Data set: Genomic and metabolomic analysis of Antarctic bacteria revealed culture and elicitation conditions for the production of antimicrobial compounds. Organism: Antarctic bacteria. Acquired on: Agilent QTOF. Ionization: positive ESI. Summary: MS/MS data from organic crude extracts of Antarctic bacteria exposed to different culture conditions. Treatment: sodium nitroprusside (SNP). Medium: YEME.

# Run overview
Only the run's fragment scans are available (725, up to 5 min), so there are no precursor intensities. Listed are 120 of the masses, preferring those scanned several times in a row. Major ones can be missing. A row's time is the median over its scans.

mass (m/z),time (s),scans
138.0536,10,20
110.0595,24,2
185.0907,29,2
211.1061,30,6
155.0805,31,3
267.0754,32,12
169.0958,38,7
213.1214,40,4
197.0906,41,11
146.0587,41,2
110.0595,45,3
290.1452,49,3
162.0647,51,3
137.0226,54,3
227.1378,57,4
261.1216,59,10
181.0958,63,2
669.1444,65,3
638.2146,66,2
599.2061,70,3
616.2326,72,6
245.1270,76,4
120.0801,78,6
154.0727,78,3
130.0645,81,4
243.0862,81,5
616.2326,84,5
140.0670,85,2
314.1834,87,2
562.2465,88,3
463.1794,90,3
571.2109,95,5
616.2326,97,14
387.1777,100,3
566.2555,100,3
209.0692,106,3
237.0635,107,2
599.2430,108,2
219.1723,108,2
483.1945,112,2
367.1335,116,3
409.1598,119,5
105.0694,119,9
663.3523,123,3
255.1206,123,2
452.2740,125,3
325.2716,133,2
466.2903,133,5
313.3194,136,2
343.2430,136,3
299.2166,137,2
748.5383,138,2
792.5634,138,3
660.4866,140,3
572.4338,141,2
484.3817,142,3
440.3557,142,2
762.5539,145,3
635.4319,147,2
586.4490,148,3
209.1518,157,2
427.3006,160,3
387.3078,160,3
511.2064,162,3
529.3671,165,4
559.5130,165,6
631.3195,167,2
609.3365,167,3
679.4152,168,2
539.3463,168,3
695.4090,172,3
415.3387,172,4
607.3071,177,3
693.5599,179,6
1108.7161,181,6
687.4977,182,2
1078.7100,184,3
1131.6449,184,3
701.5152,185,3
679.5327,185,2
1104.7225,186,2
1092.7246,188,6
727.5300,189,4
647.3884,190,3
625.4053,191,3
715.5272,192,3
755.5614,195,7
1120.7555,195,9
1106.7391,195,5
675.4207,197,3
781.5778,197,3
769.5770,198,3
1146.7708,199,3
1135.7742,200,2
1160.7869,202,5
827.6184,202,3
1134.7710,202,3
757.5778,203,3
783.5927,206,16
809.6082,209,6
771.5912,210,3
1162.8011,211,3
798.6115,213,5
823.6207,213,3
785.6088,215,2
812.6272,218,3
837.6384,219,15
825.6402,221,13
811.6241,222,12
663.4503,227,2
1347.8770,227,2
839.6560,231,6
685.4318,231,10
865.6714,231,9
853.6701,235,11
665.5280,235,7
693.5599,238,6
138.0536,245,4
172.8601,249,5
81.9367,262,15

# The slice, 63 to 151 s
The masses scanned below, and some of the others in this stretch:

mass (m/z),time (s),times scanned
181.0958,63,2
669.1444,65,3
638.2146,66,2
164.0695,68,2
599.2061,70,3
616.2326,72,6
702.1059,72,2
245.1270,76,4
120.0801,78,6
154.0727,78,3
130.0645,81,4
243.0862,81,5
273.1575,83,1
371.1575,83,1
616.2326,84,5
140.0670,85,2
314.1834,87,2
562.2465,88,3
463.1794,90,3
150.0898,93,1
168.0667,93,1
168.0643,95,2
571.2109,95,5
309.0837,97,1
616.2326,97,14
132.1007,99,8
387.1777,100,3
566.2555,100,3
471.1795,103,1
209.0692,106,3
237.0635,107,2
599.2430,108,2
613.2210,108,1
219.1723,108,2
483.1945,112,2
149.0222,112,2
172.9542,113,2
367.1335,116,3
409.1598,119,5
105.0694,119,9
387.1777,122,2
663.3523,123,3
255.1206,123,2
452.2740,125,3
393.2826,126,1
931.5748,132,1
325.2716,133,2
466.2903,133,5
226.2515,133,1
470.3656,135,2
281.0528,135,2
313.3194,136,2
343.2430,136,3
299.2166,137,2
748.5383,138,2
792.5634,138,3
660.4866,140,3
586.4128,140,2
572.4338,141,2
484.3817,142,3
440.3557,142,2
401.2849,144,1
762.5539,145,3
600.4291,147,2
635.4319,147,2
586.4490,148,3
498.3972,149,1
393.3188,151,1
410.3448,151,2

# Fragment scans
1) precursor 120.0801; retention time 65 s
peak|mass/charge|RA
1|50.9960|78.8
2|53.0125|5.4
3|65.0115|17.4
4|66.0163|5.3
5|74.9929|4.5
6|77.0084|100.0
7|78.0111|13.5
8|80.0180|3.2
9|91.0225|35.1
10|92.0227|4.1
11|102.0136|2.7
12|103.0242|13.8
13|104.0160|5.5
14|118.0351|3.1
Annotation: Tentative composition C8H10N+. A better scan would help confirm this. Some main peaks are unassigned, so the spectrum may be mixed.

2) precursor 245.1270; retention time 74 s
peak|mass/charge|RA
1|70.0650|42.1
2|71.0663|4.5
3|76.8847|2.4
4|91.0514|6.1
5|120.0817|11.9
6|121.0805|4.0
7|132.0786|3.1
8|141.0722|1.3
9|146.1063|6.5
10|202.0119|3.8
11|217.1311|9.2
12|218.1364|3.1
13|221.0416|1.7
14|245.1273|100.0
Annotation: [M+H]+ of C14H16N2O2; a weak lead is cyclo(L-Phe-D-Pro), O=C1NC(Cc2ccccc2)C(=O)N2CCCC12 or something close to it. Class: Carboxylic acids and derivatives.
Fragment ions:
  245.1273 C14H17N2O2+ precursor
  217.1311 C13H17N2O+ (CO lost)
  120.0817 C8H10N+
  91.0514 C2H7N2O2+
  70.0650 C4H8N+
Ranked candidates for C14H16N2O2 [M+H]+:
  cyclo(L-Phe-D-Pro), O=C1NC(Cc2ccccc2)C(=O)N2CCCC12 (0.43)
  other (0.57)

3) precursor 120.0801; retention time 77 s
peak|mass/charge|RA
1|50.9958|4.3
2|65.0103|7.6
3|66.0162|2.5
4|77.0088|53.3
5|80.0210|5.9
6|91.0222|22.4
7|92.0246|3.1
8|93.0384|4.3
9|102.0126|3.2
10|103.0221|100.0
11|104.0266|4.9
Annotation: Tentative composition C8H10N+. Some main peaks are unassigned, so the spectrum may be mixed.

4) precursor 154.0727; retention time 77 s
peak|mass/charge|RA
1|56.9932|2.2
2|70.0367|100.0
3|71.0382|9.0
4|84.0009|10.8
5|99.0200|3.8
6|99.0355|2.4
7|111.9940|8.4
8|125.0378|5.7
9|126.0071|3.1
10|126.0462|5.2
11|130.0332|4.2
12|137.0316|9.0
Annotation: Tentative composition C5H8N5O+. A better scan would help confirm this.

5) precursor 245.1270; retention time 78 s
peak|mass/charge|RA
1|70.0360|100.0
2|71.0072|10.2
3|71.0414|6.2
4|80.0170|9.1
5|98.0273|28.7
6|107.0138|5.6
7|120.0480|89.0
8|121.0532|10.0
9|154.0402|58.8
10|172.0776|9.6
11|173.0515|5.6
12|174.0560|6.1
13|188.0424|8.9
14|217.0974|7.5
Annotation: Tentative composition C14H17N2O2+. A better scan would help confirm this. Some main peaks are unassigned, so the spectrum may be mixed.

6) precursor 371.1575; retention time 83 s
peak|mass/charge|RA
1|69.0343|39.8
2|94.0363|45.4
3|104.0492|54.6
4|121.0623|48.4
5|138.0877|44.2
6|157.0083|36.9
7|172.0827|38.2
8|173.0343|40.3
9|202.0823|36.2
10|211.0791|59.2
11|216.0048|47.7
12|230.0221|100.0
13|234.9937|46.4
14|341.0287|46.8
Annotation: No confident formula. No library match.

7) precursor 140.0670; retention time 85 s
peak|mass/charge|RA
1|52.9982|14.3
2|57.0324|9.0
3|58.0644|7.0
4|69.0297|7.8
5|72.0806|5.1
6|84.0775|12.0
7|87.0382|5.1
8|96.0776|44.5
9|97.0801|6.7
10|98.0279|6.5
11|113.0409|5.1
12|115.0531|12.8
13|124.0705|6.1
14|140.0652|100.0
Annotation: Precursor loses CO2 to 96.0776. Fragments with one fitting formula: 72.0806 C4H10N+, 58.0644 C3H8N+, 57.0324 C3H5O+. No confident formula. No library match.

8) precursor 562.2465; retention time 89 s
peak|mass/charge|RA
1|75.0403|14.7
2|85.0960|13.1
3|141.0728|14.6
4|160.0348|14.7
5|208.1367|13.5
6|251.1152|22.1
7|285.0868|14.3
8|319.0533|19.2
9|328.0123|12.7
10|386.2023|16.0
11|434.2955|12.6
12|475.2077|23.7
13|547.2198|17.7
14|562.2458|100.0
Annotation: Tentative composition C23H41NNaO13+. Another ion of the same compound would help confirm this.
Fragment ions:
  562.2458 C23H41NNaO13+ precursor
  386.2023 C15H32NO10+
  160.0348 C7H7NNaO2+

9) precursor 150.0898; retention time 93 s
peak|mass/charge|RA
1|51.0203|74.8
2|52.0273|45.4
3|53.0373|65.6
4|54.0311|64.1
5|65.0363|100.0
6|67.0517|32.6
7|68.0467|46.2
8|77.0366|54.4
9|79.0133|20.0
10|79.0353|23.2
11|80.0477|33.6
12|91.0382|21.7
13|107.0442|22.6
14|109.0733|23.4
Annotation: Ion formula C9H12NO+; adduct and structure open. A better scan would help confirm this. Some main peaks are unassigned, so the spectrum may be mixed.

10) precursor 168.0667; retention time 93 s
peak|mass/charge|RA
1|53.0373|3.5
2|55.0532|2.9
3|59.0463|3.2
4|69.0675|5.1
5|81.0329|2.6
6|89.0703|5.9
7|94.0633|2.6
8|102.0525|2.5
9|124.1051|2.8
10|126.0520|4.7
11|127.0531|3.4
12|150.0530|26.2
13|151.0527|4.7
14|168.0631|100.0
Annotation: Likely formula C8H9NO3 ([M+H]+, ion C8H10NO3+). A better scan would help confirm this.
Fragment ions:
  168.0631 C8H10NO3+ precursor
  150.0530 C8H8NO2+ (H2O lost)
  94.0633 C6H8N+ (C2H2O3 lost)
  81.0329 C5H5O+ (C3H5NO2 lost)
  55.0532 C4H7+
  53.0373 C4H5+

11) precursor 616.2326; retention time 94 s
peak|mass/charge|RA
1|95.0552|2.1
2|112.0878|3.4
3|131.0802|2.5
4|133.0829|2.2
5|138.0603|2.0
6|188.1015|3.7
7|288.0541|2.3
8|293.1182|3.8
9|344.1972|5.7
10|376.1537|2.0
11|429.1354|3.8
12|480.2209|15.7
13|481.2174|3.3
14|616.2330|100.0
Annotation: Likely formula C27H33N7O10 ([M+H]+, ion C27H34N7O10+).
Fragment ions:
  616.2330 C27H34N7O10+ precursor
  188.1015 C7H14N3O3+
  131.0802 C5H11N2O2+
Ranked candidates for C27H33N7O10 [M+H]+:
  Heterobactin A, NC(=NCCCC(NC(=O)c1cccc(O)c1O)C(=O)NCC(=O)NC1CCCN(O)C1=O)NC(=O)c1cccc(O)c1O (0.46)
  other (0.54)

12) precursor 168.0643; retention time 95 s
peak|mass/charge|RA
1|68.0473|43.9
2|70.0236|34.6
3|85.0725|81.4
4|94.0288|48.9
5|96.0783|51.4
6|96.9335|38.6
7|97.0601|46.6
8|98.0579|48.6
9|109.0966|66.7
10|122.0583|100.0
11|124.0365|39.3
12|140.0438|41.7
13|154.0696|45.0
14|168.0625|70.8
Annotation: Precursor loses CH2O2 to 122.0583. Fragments with one fitting formula: 140.0438 C5H6N3O2+. No confident formula. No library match.

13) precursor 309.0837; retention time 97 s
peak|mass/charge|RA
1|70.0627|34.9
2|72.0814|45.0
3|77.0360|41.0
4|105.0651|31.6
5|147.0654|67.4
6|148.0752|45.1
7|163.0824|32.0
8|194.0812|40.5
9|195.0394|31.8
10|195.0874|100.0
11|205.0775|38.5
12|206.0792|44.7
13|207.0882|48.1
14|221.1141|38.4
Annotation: Tentative composition C17H13N2O4+. A better scan would help confirm this.

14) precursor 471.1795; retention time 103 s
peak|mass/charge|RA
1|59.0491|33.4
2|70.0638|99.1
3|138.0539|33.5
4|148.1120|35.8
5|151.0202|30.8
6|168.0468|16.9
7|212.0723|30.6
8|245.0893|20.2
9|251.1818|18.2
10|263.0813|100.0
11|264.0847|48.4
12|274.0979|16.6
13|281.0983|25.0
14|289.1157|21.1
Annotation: Fragments with one fitting formula: 148.1120 C10H14N+, 70.0638 C4H8N+, 59.0491 C3H7O+. Commonly read as 70.0638 (proline immonium), though other structures fit. No confident formula. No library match.

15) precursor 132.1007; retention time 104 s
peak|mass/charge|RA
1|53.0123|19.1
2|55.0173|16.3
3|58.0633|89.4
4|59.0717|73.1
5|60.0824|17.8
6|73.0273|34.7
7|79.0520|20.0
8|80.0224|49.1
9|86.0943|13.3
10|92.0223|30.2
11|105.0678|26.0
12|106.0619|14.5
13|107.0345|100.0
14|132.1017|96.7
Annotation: Likely formula C6H13NO2 ([M+H]+, ion C6H14NO2+).

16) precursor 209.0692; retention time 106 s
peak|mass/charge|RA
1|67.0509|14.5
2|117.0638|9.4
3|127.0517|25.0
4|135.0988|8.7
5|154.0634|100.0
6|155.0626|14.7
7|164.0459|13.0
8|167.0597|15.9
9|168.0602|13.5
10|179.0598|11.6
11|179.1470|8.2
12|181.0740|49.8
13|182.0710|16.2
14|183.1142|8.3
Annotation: Likely formula C13H8N2O ([M+H]+, ion C13H9N2O+).
Fragment ions:
  181.0740 C12H9N2+ (CO lost)
  179.0598 C12H7N2+ (CH2O lost)
  167.0597 C11H7N2+ (C2H2O lost)
  154.0634 C11H8N+ (C2HNO lost)

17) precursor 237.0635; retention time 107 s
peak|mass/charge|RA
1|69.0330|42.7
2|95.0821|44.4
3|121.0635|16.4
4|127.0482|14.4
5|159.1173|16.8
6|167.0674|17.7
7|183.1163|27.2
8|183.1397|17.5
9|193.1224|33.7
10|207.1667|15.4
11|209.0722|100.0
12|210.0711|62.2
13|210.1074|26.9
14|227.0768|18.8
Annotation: Ion formula C14H9N2O2+; adduct and structure open. A better scan would help confirm this. Some main peaks are unassigned, so the spectrum may be mixed.

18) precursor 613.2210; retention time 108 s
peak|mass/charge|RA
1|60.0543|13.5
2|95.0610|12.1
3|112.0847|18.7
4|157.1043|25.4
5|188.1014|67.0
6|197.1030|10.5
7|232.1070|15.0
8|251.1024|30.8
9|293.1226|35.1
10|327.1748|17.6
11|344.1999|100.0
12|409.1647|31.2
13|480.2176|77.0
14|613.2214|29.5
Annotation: Fragments with one fitting formula: 95.0610 C5H7N2+. No confident formula. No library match.

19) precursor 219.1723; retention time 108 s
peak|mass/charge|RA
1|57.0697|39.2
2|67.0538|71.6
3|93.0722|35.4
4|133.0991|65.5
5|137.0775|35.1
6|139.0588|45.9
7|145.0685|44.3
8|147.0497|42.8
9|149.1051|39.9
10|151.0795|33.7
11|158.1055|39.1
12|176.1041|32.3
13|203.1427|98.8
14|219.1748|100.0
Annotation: Tentative composition C15H23O+. Some main peaks are unassigned, so the spectrum may be mixed.

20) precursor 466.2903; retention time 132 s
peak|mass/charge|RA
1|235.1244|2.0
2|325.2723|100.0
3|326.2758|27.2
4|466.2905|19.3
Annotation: Level 3: LPE 17:1 | C22H44NO7P | [M+H]+.
Fragment ions:
  466.2905 C22H45NO7P+ precursor
  325.2723 C20H37O3+

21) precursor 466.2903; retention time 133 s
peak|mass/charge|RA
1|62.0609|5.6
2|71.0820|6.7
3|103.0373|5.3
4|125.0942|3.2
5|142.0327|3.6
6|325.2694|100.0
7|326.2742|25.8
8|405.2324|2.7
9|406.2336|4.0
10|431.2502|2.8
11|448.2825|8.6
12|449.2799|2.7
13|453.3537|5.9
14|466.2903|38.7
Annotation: [M+H]+ of LPE 17:1, C22H44NO7P (rule-based lipid annotation). Double-bond position and branching are not determined.
Fragment ions:
  466.2903 C22H45NO7P+ precursor
  448.2825 C22H43NO6P+ (H2O lost)
  406.2336 C19H37NO6P+ (C3H8O lost)
  325.2694 C20H37O3+
  103.0373 C4H7O3+
  62.0609 C2H8NO+

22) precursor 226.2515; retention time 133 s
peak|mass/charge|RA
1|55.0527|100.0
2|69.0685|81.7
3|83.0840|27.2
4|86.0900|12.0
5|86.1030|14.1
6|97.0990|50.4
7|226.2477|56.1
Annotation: Fragments with one fitting formula: 83.0840 C6H11+, 69.0685 C5H9+, 55.0527 C4H7+. No confident formula. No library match.

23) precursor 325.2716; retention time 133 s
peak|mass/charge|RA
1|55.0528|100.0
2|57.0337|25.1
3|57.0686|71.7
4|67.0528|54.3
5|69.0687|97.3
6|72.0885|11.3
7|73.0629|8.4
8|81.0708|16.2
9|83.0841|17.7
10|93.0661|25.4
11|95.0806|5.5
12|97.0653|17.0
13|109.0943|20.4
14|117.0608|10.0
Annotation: Ion formula C20H37O3+; adduct and structure open. May be an in-source fragment.
Fragment ions:
  97.0653 C6H9O+
  83.0841 C6H11+
  81.0708 C6H9+
  69.0687 C5H9+
  67.0528 C5H7+
  57.0686 C4H9+
  57.0337 C3H5O+
  55.0528 C4H7+

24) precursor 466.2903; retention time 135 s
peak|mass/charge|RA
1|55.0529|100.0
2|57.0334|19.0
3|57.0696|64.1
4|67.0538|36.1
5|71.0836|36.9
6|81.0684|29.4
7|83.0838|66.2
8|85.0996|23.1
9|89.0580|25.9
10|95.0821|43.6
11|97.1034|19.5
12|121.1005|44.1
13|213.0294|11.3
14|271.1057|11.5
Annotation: Ion formula C22H45NO7P+; adduct and structure open. Class: Glycerophospholipids.
Fragment ions:
  213.0294 C9H10O4P+
  121.1005 C9H13+
  89.0580 C4H9O2+
  85.0996 C6H13+
  83.0838 C6H11+
  81.0684 C6H9+
  67.0538 C5H7+
  57.0696 C4H9+
  57.0334 C3H5O+
  55.0529 C4H7+

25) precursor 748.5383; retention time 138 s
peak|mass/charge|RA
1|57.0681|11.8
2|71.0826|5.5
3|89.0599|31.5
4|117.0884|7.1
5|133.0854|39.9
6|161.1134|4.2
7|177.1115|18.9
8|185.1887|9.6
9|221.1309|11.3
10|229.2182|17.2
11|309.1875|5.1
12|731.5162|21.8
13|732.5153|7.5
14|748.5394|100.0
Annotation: Likely formula C36H74O14 ([M+NH4]+, ion C36H78NO14+). Class: Organooxygen compounds.
Fragment ions:
  748.5394 C36H78NO14+ precursor
  732.5153 C35H74NO14+ (CH4 lost)
  731.5162 C36H75O14+ (NH3 lost)
  309.1875 C14H29O7+
  221.1309 C17H17+
  185.1887 C12H25O+
  177.1115 C8H17O4+
  133.0854 C6H13O3+
  89.0599 C4H9O2+
  57.0681 C4H9+
Ranked candidates for C36H74O14 [M+NH4]+:
  CCCCCCCCCCOCCOCCOCCOCCOCCOCCOCCOCCOCCOCCOCCOCCOCCO (0.46)
  other (0.54)

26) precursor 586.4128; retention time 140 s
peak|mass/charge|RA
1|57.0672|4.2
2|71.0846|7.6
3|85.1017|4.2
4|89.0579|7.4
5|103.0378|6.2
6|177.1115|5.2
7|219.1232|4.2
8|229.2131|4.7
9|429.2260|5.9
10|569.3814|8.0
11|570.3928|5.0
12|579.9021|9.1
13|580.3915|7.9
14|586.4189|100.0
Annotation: Ion formula C28H60NO11+; adduct and structure open. Class: Carboxylic acids and derivatives. A better scan would help confirm this.
Fragment ions:
  586.4189 C28H60NO11+ precursor
  229.2131 C14H29O2+
  219.1232 C10H19O5+
  177.1115 C8H17O4+
  103.0378 C4H7O3+
  89.0579 C4H9O2+
  85.1017 C6H13+
  71.0846 C5H11+

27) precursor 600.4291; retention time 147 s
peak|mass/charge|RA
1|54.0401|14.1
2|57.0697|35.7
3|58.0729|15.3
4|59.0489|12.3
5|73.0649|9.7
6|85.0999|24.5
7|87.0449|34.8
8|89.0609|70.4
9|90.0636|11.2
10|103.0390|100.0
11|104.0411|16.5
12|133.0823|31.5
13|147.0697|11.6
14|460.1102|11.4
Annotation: Likely formula C29H58O11 ([M+NH4]+, ion C29H62NO11+).
Fragment ions:
  103.0390 C4H7O3+
  89.0609 C4H9O2+
  87.0449 C4H7O2+
  85.0999 C6H13+
  73.0649 C4H9O+
  59.0489 C3H7O+
  57.0697 C4H9+
Ranked candidates for C29H58O11 [M+NH4]+:
  CCCCCCCCCCCOCCOCCOCCOCCOCCOCCOCCOCCOCC(=O)O (in silico) (0.19)
  other (0.81)

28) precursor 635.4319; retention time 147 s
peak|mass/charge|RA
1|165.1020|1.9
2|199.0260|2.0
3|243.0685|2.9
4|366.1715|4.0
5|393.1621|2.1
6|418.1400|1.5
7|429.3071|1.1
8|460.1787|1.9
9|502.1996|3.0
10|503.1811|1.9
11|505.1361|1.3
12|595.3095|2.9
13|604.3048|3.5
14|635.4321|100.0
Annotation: Tentative composition C31H64NaO11+. Another ion of the same compound would help confirm this.

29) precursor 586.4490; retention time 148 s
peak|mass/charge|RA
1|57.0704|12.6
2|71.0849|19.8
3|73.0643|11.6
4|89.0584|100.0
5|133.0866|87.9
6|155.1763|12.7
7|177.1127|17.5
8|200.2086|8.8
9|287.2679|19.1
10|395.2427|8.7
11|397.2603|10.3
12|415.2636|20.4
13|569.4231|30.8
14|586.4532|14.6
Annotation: Tentative composition C29H64NO10+.
Fragment ions:
  586.4532 C29H64NO10+ precursor
  569.4231 C29H61O10+ (NH3 lost)
  177.1127 C8H17O4+
  133.0866 C6H13O3+
  89.0584 C4H9O2+
  73.0643 C4H9O+
  71.0849 C5H11+
  57.0704 C4H9+
Ranked candidates for C29H60O10 [M+NH4]+:
  CCCCCCCCCCCOCCOCCOCCOCCOCCOCCOCCOCCOCCO (0.14)
  other (0.86)

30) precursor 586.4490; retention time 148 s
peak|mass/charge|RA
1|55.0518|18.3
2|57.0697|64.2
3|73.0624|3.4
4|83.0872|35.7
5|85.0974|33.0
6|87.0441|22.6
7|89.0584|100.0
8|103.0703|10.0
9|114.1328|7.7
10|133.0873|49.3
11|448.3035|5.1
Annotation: Ion formula C29H64NO10+; adduct and structure open.
Fragment ions:
  89.0584 C4H9O2+
  87.0441 C4H7O2+
  57.0697 C4H9+

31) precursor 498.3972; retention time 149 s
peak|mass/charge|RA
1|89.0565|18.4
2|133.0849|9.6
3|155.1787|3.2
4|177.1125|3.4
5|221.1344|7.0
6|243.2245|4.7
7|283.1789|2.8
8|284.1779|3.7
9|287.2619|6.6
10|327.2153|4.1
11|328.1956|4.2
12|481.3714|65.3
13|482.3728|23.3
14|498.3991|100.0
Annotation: Likely formula C25H52O8 ([M+NH4]+, ion C25H56NO8+). A better scan would help confirm this.
Fragment ions:
  498.3991 C25H56NO8+ precursor
  481.3714 C25H53O8+ (NH3 lost)
  328.1956 C13H30NO8+
  177.1125 C8H17O4+
  155.1787 C11H23+
  133.0849 C6H13O3+
Ranked candidates for C25H52O8 [M+NH4]+:
  CCCCCCCCCCCOCCOCCOCCOCCOCCOCCOCCO (0.42)
  other (0.58)

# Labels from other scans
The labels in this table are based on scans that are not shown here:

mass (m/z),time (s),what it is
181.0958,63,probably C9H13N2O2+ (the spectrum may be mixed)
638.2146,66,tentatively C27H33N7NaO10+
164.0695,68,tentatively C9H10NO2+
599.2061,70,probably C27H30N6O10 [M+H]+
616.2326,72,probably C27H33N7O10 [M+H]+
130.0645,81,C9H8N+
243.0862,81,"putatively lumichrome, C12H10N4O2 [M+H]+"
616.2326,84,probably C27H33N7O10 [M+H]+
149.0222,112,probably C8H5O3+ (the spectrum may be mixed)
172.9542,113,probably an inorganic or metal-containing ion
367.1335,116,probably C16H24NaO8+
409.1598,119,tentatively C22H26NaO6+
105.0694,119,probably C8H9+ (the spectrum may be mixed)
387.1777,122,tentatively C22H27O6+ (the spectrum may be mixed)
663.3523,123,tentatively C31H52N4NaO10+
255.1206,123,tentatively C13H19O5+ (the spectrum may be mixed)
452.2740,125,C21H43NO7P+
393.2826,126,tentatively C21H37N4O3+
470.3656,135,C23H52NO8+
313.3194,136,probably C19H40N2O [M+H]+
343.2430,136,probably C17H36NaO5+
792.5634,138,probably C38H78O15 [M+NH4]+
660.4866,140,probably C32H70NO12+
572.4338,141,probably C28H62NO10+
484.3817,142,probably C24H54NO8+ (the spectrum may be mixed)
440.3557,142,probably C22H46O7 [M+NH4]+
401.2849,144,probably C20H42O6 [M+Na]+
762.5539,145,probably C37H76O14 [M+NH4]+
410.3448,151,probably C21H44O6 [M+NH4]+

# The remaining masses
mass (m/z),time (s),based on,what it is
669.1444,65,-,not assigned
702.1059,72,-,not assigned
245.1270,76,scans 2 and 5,"tentatively cyclo(L-Phe-D-Pro) or an isomer, C14H16N2O2 [M+H]+"
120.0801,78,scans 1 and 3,tentatively C8H10N+ (the spectrum may be mixed)
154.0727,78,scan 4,tentatively C5H8N5O+
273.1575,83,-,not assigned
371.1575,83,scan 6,not assigned
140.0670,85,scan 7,not assigned
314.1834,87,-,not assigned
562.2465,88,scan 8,tentatively C23H41NNaO13+
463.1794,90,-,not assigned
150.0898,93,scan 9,probably C9H12NO+ (the spectrum may be mixed)
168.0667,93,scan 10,probably C8H9NO3 [M+H]+
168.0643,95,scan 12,not assigned
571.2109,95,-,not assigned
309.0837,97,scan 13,tentatively C17H13N2O4+
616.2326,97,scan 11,probably C27H33N7O10 [M+H]+
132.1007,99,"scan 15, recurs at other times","probably C6H13NO2 [M+H]+ (perhaps background, or a peak's tail)"
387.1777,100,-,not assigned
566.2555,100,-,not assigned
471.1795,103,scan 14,not assigned
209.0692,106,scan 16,probably C13H8N2O [M+H]+
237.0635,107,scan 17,probably C14H9N2O2+ (the spectrum may be mixed)
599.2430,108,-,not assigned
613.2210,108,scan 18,not assigned
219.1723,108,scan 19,tentatively C15H23O+ (the spectrum may be mixed)
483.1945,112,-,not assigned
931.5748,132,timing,probably [2M+H]+ of the molecule that gives 466.2903 (LPE 17:1)
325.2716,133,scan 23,C20H37O3+
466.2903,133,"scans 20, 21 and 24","LPE 17:1, C22H44NO7P [M+H]+"
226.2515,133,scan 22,not assigned
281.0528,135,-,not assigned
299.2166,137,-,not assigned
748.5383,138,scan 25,probably C36H74O14 [M+NH4]+
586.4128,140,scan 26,probably C28H60NO11+
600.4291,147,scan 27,probably C29H58O11 [M+NH4]+
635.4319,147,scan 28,tentatively C31H64NaO11+
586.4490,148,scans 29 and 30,tentatively C29H64NO10+
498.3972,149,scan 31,probably C25H52O8 [M+NH4]+
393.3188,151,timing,probably [M+H]+ of the molecule that gives 410.3448 (C21H44O6)

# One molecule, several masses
- At 133 s, 2 masses probably come from one molecule, LPE 17:1 (C22H44NO7P): 466.2903 [M+H]+ and 931.5748 [2M+H]+.
- At 151 s, 2 masses probably come from one molecule, C21H44O6: 410.3448 [M+NH4]+ and 393.3188 [M+H]+.